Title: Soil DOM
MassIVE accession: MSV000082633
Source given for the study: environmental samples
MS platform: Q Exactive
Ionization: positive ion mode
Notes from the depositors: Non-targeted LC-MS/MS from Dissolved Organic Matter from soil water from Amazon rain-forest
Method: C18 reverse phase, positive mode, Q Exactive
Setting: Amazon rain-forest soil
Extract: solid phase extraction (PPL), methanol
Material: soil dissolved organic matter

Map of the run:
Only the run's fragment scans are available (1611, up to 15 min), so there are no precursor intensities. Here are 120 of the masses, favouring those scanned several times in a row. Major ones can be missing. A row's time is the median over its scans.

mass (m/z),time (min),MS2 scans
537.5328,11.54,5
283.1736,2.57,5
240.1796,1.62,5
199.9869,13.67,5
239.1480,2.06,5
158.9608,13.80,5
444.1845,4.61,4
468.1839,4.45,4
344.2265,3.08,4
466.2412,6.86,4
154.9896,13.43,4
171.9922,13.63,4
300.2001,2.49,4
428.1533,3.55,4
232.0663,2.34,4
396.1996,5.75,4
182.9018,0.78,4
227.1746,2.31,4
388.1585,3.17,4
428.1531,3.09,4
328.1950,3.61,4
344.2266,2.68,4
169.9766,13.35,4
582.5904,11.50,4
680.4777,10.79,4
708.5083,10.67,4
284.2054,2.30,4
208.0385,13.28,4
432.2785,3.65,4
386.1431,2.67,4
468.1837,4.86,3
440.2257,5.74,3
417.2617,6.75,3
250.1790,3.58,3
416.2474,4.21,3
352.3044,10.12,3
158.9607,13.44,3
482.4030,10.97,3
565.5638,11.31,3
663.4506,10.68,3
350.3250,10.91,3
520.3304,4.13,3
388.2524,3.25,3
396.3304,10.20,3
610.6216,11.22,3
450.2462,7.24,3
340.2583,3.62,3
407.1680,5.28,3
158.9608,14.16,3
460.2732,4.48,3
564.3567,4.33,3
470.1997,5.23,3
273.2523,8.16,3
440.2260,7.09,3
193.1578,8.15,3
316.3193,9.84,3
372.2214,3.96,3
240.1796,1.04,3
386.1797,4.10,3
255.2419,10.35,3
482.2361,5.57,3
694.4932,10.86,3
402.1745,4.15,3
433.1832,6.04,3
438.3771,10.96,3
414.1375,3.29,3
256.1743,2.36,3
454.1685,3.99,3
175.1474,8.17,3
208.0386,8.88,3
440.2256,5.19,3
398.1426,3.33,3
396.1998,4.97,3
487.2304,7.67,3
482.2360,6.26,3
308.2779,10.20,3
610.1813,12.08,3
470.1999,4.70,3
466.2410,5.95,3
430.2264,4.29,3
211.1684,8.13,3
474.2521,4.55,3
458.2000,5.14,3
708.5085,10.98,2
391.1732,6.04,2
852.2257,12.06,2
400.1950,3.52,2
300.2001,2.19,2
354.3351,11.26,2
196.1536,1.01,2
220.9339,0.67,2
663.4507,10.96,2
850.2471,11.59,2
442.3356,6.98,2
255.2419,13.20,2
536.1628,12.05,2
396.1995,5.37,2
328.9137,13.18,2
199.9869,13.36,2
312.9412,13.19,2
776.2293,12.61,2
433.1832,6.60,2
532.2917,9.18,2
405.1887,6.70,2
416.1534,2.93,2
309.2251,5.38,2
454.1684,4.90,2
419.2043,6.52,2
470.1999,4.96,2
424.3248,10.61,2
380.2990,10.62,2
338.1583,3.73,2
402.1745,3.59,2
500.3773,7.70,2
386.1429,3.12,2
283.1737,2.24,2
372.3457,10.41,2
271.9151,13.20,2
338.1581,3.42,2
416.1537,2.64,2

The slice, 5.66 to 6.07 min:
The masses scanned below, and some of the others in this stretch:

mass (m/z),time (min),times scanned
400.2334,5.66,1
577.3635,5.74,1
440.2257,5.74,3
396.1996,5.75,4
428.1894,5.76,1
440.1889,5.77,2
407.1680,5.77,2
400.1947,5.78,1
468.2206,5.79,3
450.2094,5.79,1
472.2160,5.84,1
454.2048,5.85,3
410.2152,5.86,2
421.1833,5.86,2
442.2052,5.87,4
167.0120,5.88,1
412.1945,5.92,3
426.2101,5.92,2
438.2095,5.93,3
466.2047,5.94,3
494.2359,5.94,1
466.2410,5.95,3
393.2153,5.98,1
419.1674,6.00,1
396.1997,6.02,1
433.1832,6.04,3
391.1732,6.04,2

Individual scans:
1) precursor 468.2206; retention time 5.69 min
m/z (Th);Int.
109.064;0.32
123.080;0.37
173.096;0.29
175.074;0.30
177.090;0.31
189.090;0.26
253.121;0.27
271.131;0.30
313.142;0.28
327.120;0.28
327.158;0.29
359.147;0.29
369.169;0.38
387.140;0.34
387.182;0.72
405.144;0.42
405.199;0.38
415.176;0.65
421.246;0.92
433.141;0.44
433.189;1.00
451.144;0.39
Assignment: Likely formula C23H30O9 ([M+NH4]+, ion C23H34NO9+).

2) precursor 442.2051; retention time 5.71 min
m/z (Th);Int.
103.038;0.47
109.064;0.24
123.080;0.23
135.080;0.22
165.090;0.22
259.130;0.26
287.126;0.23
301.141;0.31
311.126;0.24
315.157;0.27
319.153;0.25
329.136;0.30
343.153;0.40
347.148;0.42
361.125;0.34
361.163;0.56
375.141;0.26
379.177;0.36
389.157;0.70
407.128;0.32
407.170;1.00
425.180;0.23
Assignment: Likely formula C21H28O9 ([M+NH4]+, ion C21H32NO9+).
Peak formulas, by exact mass:
- 103.038 = C4H7O3+
- 109.064 = C7H9O+
- 123.080 = C8H11O+
- 135.080 = C9H11O+
- 165.090 = C10H13O2+
- 301.141 = C18H21O4+
- 311.126 = C19H19O4+
- 315.157 = C19H23O4+
- 319.153 = C18H23O5+ loss of C3H9NO4
- 329.136 = C19H21O5+
- 343.153 = C20H23O5+
- 347.148 = C19H23O6+
- 361.163 = C20H25O6+
- 375.141 = C20H23O7+
- 389.157 = C21H25O7+ loss of 2 H2O + NH3
- 425.180 = C21H29O9+ loss of NH3

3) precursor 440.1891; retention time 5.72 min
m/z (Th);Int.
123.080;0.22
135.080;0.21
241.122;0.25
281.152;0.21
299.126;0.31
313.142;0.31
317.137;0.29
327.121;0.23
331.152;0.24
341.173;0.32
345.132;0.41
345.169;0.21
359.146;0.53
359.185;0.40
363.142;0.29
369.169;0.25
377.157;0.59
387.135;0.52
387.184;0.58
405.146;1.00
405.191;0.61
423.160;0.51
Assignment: Likely formula C21H26O9 ([M+NH4]+, ion C21H30NO9+).
Peak formulas, by exact mass:
- 123.080 = C8H11O+
- 135.080 = C9H11O+
- 241.122 = C16H17O2+ loss of C5H13NO7
- 281.152 = C19H21O2+
- 299.126 = C18H19O4+
- 313.142 = C19H21O4+
- 317.137 = C18H21O5+ loss of C3H9NO4
- 327.121 = C19H19O5+
- 331.152 = C19H23O5+ loss of C2H7NO4
- 345.132 = C19H21O6+
- 345.169 = C20H25O5+ loss of CH5NO4
- 359.146 = C20H23O6+
- 363.142 = C19H23O7+ loss of C2H7NO2
- 377.157 = C20H25O7+ loss of CH5NO2

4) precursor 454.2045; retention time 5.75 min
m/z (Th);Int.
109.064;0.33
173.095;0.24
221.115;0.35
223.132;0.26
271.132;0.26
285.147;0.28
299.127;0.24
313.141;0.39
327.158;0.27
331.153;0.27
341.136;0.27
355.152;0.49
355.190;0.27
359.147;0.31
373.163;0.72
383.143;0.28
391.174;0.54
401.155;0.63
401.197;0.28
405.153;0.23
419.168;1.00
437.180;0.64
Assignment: Best ion formula, uncertain: C22H32NO9+.
Peak formulas, by exact mass:
- 109.064 = C7H9O+
- 173.095 = C12H13O+
- 223.132 = C13H19O3+
- 271.132 = C17H19O3+ loss of C5H13NO6
- 285.147 = C18H21O3+ loss of C4H11NO6
- 313.141 = C19H21O4+
- 327.158 = C20H23O4+
- 331.153 = C19H23O5+ loss of C3H9NO4
- 341.136 = C20H21O5+
- 355.152 = C21H23O5+
- 359.147 = C20H23O6+
- 373.163 = C21H25O6+
- 391.174 = C21H27O7+ loss of CH5NO2
- 405.153 = C21H25O8+
- 419.168 = C22H27O8+ loss of H2O + NH3
- 437.180 = C22H29O9+ loss of NH3

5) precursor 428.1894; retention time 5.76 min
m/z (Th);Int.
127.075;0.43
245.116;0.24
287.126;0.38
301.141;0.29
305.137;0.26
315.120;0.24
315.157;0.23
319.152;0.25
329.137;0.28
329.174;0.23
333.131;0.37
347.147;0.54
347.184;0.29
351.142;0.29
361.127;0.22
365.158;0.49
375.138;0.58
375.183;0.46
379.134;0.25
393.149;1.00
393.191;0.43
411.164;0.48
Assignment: Likely formula C20H26O9 ([M+NH4]+, ion C20H30NO9+).
Peak formulas, by exact mass:
- 127.075 = C7H11O2+
- 245.116 = C15H17O3+ loss of C5H13NO6
- 287.126 = C17H19O4+
- 305.137 = C17H21O5+ loss of C3H9NO4
- 315.120 = C18H19O5+
- 315.157 = C19H23O4+
- 319.152 = C18H23O5+ loss of C2H7NO4
- 329.137 = C19H21O5+
- 333.131 = C18H21O6+
- 347.147 = C19H23O6+
- 351.142 = C18H23O7+ loss of C2H7NO2
- 361.127 = C19H21O7+
- 365.158 = C19H25O7+ loss of CH5NO2
- 411.164 = C20H27O9+ loss of NH3

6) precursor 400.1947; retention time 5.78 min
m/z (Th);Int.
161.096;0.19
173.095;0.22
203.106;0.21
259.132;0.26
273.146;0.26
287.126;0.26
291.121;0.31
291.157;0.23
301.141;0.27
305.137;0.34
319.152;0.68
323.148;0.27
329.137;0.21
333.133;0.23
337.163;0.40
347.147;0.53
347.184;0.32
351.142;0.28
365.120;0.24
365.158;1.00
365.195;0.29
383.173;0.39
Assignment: Likely formula C19H26O8 ([M+NH4]+, ion C19H30NO8+).
Peak formulas, by exact mass:
- 161.096 = C11H13O+
- 173.095 = C12H13O+
- 203.106 = C13H15O2+ loss of C6H15NO6
- 259.132 = C16H19O3+
- 287.126 = C17H19O4+
- 291.121 = C16H19O5+
- 291.157 = C17H23O4+ loss of C2H7NO4
- 301.141 = C18H21O4+
- 305.137 = C17H21O5+
- 319.152 = C18H23O5+
- 323.148 = C17H23O6+ loss of C2H7NO2
- 329.137 = C19H21O5+
- 333.133 = C18H21O6+
- 337.163 = C18H25O6+ loss of CH5NO2
- 347.147 = C19H23O6+ loss of 2 H2O + NH3
- 351.142 = C18H23O7+
- 365.158 = C19H25O7+ loss of H2O + NH3

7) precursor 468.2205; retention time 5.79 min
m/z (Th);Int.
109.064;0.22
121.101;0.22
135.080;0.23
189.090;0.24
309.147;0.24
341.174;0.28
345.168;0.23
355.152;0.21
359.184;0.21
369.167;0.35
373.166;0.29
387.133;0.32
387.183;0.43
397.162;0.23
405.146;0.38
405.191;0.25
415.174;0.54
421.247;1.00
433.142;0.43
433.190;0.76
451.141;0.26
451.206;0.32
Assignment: Likely formula C23H30O9 ([M+NH4]+, ion C23H34NO9+).

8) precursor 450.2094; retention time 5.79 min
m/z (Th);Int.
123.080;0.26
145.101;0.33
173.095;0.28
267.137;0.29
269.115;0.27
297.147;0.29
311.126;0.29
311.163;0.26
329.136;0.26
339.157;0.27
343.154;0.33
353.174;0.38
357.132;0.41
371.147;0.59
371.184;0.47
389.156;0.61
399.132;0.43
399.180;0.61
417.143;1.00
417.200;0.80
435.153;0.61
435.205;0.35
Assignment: Best ion formula, uncertain: C23H32NO8+. A better scan would help confirm this.
Peak formulas, by exact mass:
- 123.080 = C8H11O+
- 145.101 = C11H13+
- 173.095 = C12H13O+
- 267.137 = C18H19O2+ loss of C5H13NO6
- 297.147 = C19H21O3+ loss of C4H11NO5
- 311.163 = C20H23O3+ loss of C3H9NO5
- 329.136 = C19H21O5+ loss of C4H11NO3
- 339.157 = C21H23O4+
- 343.154 = C20H23O5+ loss of C3H9NO3
- 353.174 = C22H25O4+
- 357.132 = C20H21O6+
- 371.147 = C21H23O6+
- 371.184 = C22H27O5+ loss of CH5NO3

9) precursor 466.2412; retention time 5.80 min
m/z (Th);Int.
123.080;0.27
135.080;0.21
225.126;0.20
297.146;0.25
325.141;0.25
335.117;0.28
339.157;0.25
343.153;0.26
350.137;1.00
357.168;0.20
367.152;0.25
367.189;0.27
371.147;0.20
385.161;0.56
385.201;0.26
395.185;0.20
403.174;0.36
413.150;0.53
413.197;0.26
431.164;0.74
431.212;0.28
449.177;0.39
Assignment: Best ion formula, uncertain: C24H36NO8+.
Peak formulas, by exact mass:
- 123.080 = C8H11O+
- 135.080 = C9H11O+
- 225.126 = C16H17O+
- 339.157 = C21H23O4+
- 350.137 = C21H20NO4+
- 357.168 = C21H25O5+
- 367.152 = C22H23O5+
- 367.189 = C23H27O4+
- 371.147 = C21H23O6+
- 395.185 = C24H27O5+
- 403.174 = C22H27O7+

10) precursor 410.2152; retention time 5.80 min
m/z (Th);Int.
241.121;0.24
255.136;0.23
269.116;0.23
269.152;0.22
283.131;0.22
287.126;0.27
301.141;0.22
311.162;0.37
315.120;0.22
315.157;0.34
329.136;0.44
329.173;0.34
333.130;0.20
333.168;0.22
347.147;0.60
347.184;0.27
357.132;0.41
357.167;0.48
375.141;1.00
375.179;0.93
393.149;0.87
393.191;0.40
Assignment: Likely formula C21H28O7 ([M+NH4]+, ion C21H32NO7+).
Peak formulas, by exact mass:
- 269.152 = C18H21O2+
- 283.131 = C18H19O3+
- 311.162 = C20H23O3+
- 315.120 = C18H19O5+
- 315.157 = C19H23O4+
- 329.136 = C19H21O5+
- 329.173 = C20H25O4+
- 333.168 = C19H25O5+ loss of C2H7NO2
- 347.147 = C19H23O6+
- 347.184 = C20H27O5+ loss of CH5NO2
- 357.167 = C21H25O5+ loss of 2 H2O + NH3
- 375.179 = C21H27O6+ loss of H2O + NH3

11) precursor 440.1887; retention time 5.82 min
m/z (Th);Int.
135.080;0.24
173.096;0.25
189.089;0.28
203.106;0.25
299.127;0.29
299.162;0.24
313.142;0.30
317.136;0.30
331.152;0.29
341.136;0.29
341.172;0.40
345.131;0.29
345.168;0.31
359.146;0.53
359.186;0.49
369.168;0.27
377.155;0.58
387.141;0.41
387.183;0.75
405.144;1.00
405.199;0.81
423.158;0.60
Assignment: Likely formula C21H26O9 ([M+NH4]+, ion C21H30NO9+). A better scan would help confirm this.
Peak formulas, by exact mass:
- 135.080 = C9H11O+
- 173.096 = C12H13O+
- 203.106 = C13H15O2+
- 299.127 = C18H19O4+
- 299.162 = C19H23O3+ loss of C2H7NO6
- 313.142 = C19H21O4+
- 317.136 = C18H21O5+ loss of C3H9NO4
- 331.152 = C19H23O5+ loss of C2H7NO4
- 341.136 = C20H21O5+
- 345.131 = C19H21O6+
- 345.168 = C20H25O5+ loss of CH5NO4
- 387.141 = C21H23O7+ loss of 2 H2O + NH3

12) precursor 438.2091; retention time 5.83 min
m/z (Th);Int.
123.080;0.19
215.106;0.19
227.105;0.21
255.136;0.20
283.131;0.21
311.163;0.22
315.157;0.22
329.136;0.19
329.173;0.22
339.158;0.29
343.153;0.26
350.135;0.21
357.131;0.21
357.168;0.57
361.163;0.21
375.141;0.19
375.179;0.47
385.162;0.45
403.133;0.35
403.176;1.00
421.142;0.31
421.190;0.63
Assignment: Likely formula C22H28O8 ([M+NH4]+, ion C22H32NO8+).
Peak formulas, by exact mass:
- 123.080 = C8H11O+
- 215.106 = C14H15O2+
- 227.105 = C15H15O2+
- 255.136 = C17H19O2+ loss of C5H13NO6
- 311.163 = C20H23O3+
- 315.157 = C19H23O4+ loss of C3H9NO4
- 329.136 = C19H21O5+
- 329.173 = C20H25O4+ loss of C2H7NO4
- 339.158 = C21H23O4+
- 343.153 = C20H23O5+
- 350.135 = C18H22O7+•
- 357.131 = C20H21O6+
- 357.168 = C21H25O5+
- 361.163 = C20H25O6+ loss of C2H7NO2
- 375.179 = C21H27O6+ loss of CH5NO2
- 385.162 = C22H25O6+ loss of 2 H2O + NH3

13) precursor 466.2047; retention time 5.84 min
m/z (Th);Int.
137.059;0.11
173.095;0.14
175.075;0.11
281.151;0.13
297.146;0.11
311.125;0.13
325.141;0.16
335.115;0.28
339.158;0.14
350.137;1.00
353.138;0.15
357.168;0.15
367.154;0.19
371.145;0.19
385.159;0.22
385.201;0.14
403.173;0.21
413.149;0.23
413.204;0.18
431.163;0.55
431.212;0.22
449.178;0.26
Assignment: Best ion formula, uncertain: C23H32NO9+.
Peak formulas, by exact mass:
- 137.059 = C8H9O2+
- 173.095 = C12H13O+
- 175.075 = C11H11O2+
- 297.146 = C19H21O3+ loss of C4H11NO6
- 325.141 = C20H21O4+
- 339.158 = C21H23O4+
- 350.137 = C21H20NO4+
- 353.138 = C21H21O5+
- 357.168 = C21H25O5+ loss of C2H7NO4
- 403.173 = C22H27O7+ loss of CH5NO2
- 449.178 = C23H29O9+ loss of NH3

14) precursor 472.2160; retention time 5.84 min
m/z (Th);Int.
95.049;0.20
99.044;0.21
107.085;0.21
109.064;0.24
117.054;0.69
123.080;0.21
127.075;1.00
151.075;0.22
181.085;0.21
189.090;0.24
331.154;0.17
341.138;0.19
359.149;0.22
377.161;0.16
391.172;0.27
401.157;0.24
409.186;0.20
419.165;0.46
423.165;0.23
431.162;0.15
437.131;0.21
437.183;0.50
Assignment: Best ion formula, uncertain: C22H34NO10+.
Peak formulas, by exact mass:
- 95.049 = C6H7O+
- 99.044 = C5H7O2+
- 107.085 = C8H11+
- 109.064 = C7H9O+
- 117.054 = C5H9O3+
- 123.080 = C8H11O+
- 127.075 = C7H11O2+
- 151.075 = C9H11O2+
- 181.085 = C10H13O3+
- 189.090 = C12H13O2+
- 341.138 = C20H21O5+
- 359.149 = C20H23O6+
- 401.157 = C22H25O7+

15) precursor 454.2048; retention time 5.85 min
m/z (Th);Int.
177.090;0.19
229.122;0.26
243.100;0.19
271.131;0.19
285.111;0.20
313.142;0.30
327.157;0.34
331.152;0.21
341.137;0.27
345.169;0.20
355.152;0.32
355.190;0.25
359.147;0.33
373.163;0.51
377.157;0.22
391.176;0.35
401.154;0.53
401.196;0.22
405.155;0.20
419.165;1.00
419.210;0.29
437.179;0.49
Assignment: Likely formula C22H28O9 ([M+NH4]+, ion C22H32NO9+).
Peak formulas, by exact mass:
- 177.090 = C11H13O2+
- 229.122 = C15H17O2+
- 243.100 = C15H15O3+
- 271.131 = C17H19O3+ loss of C5H13NO6
- 313.142 = C19H21O4+
- 327.157 = C20H23O4+
- 331.152 = C19H23O5+ loss of C3H9NO4
- 341.137 = C20H21O5+
- 345.169 = C20H25O5+ loss of C2H7NO4
- 355.152 = C21H23O5+
- 359.147 = C20H23O6+
- 373.163 = C21H25O6+
- 377.157 = C20H25O7+ loss of C2H7NO2
- 437.179 = C22H29O9+ loss of NH3

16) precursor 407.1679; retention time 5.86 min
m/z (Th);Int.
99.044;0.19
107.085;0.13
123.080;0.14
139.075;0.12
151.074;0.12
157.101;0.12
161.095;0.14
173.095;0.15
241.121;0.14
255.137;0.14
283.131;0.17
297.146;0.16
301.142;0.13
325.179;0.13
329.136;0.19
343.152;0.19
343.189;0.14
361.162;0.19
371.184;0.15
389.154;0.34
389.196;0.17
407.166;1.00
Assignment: Best ion formula, uncertain: C21H27O8+.
Peak formulas, by exact mass:
- 99.044 = C5H7O2+
- 107.085 = C8H11+
- 123.080 = C8H11O+
- 139.075 = C8H11O2+
- 151.074 = C9H11O2+
- 157.101 = C12H13+
- 161.095 = C11H13O+
- 173.095 = C12H13O+
- 241.121 = C16H17O2+ loss of C5H10O6
- 255.137 = C17H19O2+ loss of C4H8O6
- 283.131 = C18H19O3+ loss of C3H8O5
- 301.142 = C18H21O4+ loss of C3H6O4
- 329.136 = C19H21O5+ loss of C2H6O3
- 343.152 = C20H23O5+ loss of CH2O2 + H2O
- 407.166 = precursor

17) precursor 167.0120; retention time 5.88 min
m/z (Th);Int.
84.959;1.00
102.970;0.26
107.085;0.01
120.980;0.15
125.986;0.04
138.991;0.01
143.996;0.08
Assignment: Likely inorganic or metal-containing ion.

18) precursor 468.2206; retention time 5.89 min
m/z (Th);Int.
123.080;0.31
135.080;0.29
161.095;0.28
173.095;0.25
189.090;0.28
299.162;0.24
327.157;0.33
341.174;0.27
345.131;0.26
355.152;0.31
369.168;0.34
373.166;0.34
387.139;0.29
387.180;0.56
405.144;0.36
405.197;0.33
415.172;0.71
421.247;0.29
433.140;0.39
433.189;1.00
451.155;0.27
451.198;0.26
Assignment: Composition C23H34NO9+; not identified further.
Peak formulas, by exact mass:
- 123.080 = C8H11O+
- 135.080 = C9H11O+
- 161.095 = C11H13O+
- 173.095 = C12H13O+
- 189.090 = C12H13O2+
- 299.162 = C19H23O3+ loss of C4H11NO6
- 327.157 = C20H23O4+
- 341.174 = C21H25O4+
- 355.152 = C21H23O5+
- 369.168 = C22H25O5+
- 387.180 = C22H27O6+
- 405.197 = C18H31NO9+•
- 415.172 = C23H27O7+ loss of 2 H2O + NH3

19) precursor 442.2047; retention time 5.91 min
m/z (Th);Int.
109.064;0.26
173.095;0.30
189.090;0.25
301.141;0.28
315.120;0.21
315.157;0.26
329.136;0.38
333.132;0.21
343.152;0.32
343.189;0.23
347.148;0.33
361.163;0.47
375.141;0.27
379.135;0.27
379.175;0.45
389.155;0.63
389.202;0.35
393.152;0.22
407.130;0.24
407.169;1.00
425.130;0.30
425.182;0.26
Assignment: Composition C21H32NO9+; not identified further.
Peak formulas, by exact mass:
- 109.064 = C7H9O+
- 173.095 = C12H13O+
- 189.090 = C12H13O2+
- 301.141 = C18H21O4+
- 315.157 = C19H23O4+
- 329.136 = C19H21O5+
- 333.132 = C18H21O6+
- 343.152 = C20H23O5+
- 347.148 = C19H23O6+
- 361.163 = C20H25O6+
- 375.141 = C20H23O7+
- 379.175 = C20H27O7+ loss of CH5NO2
- 389.202 = C18H31NO8+•
- 393.152 = C20H25O8+
- 407.169 = C21H27O8+ loss of H2O + NH3

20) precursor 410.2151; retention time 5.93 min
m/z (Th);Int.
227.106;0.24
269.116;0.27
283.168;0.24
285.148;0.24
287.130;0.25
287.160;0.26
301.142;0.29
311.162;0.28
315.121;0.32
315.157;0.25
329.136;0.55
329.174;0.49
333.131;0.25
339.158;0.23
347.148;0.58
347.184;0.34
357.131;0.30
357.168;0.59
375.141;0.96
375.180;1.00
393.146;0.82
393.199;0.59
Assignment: Likely formula C21H28O7 ([M+NH4]+, ion C21H32NO7+).
Peak formulas, by exact mass:
- 283.168 = C19H23O2+
- 285.148 = C18H21O3+
- 301.142 = C18H21O4+
- 311.162 = C20H23O3+
- 315.121 = C18H19O5+
- 315.157 = C19H23O4+
- 329.136 = C19H21O5+
- 329.174 = C20H25O4+
- 333.131 = C18H21O6+
- 339.158 = C21H23O4+
- 347.148 = C19H23O6+
- 347.184 = C20H27O5+ loss of CH5NO2
- 357.168 = C21H25O5+ loss of 2 H2O + NH3
- 375.180 = C21H27O6+ loss of H2O + NH3

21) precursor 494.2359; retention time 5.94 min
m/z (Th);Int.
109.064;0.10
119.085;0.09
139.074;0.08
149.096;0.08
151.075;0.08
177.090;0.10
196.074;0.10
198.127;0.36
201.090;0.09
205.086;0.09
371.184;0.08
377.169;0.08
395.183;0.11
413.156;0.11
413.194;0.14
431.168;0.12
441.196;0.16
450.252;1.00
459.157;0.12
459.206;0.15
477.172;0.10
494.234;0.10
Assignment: Small ions: 151.075 C9H11O2+, 149.096 C10H13O+, 119.085 C9H11+, 109.064 C7H9O+.

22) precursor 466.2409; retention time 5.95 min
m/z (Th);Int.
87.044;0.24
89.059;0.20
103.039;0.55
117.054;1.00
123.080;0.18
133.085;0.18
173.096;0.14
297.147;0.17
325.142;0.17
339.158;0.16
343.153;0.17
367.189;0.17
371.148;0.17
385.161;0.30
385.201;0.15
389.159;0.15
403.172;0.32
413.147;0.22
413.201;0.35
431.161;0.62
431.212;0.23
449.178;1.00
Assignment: Best ion formula, uncertain: C24H36NO8+. A better scan would help confirm this.
Peak formulas, by exact mass:
- 87.044 = C4H7O2+
- 89.059 = C4H9O2+
- 103.039 = C4H7O3+
- 117.054 = C5H9O3+
- 123.080 = C8H11O+
- 133.085 = C6H13O3+
- 173.096 = C12H13O+
- 339.158 = C21H23O4+
- 367.189 = C23H27O4+
- 371.148 = C21H23O6+
- 385.201 = C23H29O5+
- 389.159 = C21H25O7+
- 403.172 = C22H27O7+
- 413.201 = C20H31NO8+•

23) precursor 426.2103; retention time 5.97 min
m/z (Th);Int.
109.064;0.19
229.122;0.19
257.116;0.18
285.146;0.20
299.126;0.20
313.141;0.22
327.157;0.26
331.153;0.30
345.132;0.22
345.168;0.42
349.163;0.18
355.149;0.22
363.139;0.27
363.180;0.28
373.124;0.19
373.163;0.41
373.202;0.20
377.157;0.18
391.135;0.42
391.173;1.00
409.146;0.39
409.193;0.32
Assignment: Likely formula C21H28O8 ([M+NH4]+, ion C21H32NO8+).
Peak formulas, by exact mass:
- 109.064 = C7H9O+
- 229.122 = C15H17O2+ loss of C6H15NO6
- 299.126 = C18H19O4+
- 313.141 = C19H21O4+
- 327.157 = C20H23O4+
- 331.153 = C19H23O5+
- 345.132 = C19H21O6+
- 345.168 = C20H25O5+
- 349.163 = C19H25O6+ loss of C2H7NO2
- 373.163 = C21H25O6+ loss of 2 H2O + NH3
- 377.157 = C20H25O7+
- 391.173 = C21H27O7+ loss of H2O + NH3

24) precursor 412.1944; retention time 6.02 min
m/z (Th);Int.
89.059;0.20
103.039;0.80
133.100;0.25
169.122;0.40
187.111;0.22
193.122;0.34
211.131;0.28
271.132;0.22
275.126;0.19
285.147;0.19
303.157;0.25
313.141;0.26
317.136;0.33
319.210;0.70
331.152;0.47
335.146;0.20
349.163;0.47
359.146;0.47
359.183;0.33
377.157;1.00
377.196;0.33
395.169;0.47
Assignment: Likely formula C20H26O8 ([M+NH4]+, ion C20H30NO8+).
Peak formulas, by exact mass:
- 89.059 = C4H9O2+
- 103.039 = C4H7O3+
- 133.100 = C10H13+
- 169.122 = C10H17O2+
- 187.111 = C13H15O+
- 193.122 = C12H17O2+
- 271.132 = C17H19O3+
- 275.126 = C16H19O4+ loss of C4H11NO4
- 285.147 = C18H21O3+
- 303.157 = C18H23O4+ loss of C2H7NO4
- 313.141 = C19H21O4+
- 317.136 = C18H21O5+
- 331.152 = C19H23O5+
- 335.146 = C18H23O6+ loss of C2H7NO2
- 349.163 = C19H25O6+ loss of CH5NO2
- 359.146 = C20H23O6+ loss of 2 H2O + NH3
- 377.157 = C20H25O7+ loss of H2O + NH3
- 395.169 = C20H27O8+ loss of NH3

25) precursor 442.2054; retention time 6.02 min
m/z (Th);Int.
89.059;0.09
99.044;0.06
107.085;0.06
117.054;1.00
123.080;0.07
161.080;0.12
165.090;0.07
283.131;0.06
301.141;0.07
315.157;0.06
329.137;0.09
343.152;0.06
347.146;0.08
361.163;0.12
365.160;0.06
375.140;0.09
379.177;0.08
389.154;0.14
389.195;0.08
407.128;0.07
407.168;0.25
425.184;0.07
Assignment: Likely formula C21H28O9 ([M+NH4]+, ion C21H32NO9+).
Peak formulas, by exact mass:
- 89.059 = C4H9O2+
- 99.044 = C5H7O2+
- 107.085 = C8H11+
- 117.054 = C5H9O3+
- 123.080 = C8H11O+
- 161.080 = C7H13O4+
- 165.090 = C10H13O2+
- 283.131 = C18H19O3+
- 301.141 = C18H21O4+
- 315.157 = C19H23O4+
- 329.137 = C19H21O5+
- 343.152 = C20H23O5+
- 361.163 = C20H25O6+
- 407.168 = C21H27O8+ loss of H2O + NH3

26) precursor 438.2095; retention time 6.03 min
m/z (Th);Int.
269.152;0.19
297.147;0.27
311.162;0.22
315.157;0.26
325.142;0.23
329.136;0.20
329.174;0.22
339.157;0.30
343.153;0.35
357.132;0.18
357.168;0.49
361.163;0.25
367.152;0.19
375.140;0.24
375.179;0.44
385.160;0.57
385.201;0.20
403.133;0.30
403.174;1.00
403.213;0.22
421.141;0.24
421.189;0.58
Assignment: Likely formula C22H28O8 ([M+NH4]+, ion C22H32NO8+).
Peak formulas, by exact mass:
- 269.152 = C18H21O2+ loss of C4H11NO6
- 297.147 = C19H21O3+
- 311.162 = C20H23O3+
- 315.157 = C19H23O4+ loss of C3H9NO4
- 325.142 = C20H21O4+
- 329.136 = C19H21O5+
- 329.174 = C20H25O4+ loss of C2H7NO4
- 339.157 = C21H23O4+
- 343.153 = C20H23O5+
- 357.132 = C20H21O6+
- 357.168 = C21H25O5+
- 361.163 = C20H25O6+ loss of C2H7NO2
- 367.152 = C22H23O5+
- 375.179 = C21H27O6+ loss of CH5NO2
- 403.174 = C22H27O7+ loss of H2O + NH3

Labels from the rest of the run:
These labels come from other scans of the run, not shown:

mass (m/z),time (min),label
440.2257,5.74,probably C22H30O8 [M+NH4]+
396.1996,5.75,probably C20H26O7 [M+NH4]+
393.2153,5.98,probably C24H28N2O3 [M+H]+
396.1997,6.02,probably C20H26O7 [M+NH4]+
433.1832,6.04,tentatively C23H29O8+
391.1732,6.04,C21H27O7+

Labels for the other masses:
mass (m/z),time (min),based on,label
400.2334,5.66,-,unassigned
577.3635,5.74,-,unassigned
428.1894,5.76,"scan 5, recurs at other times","probably C20H26O9 [M+NH4]+ (perhaps background, or a peak's tail)"
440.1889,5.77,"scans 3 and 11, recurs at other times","probably C21H26O9 [M+NH4]+ (perhaps background, or a peak's tail)"
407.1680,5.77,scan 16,tentatively C21H27O8+
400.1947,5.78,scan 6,probably C19H26O8 [M+NH4]+
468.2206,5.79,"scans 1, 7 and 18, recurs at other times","probably C23H30O9 [M+NH4]+ (perhaps background, or a peak's tail)"
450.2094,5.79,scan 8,tentatively C23H32NO8+
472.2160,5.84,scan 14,tentatively C22H34NO10+
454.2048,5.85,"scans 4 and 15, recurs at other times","probably C22H28O9 [M+NH4]+ (perhaps background, or a peak's tail)"
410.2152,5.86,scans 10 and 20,probably C21H28O7 [M+NH4]+
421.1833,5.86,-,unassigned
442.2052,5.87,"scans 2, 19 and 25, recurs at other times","probably C21H28O9 [M+NH4]+ (perhaps background, or a peak's tail)"
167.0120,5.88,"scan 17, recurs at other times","probably an inorganic or metal-containing ion (perhaps background, or a peak's tail)"
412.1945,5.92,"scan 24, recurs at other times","probably C20H26O8 [M+NH4]+ (perhaps background, or a peak's tail)"
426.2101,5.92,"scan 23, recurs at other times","probably C21H28O8 [M+NH4]+ (perhaps background, or a peak's tail)"
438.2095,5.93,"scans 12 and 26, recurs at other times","probably C22H28O8 [M+NH4]+ (perhaps background, or a peak's tail)"
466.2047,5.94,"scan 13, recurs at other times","tentatively C23H32NO9+ (perhaps background, or a peak's tail)"
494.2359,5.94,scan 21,unassigned
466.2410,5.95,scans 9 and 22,tentatively C24H36NO8+
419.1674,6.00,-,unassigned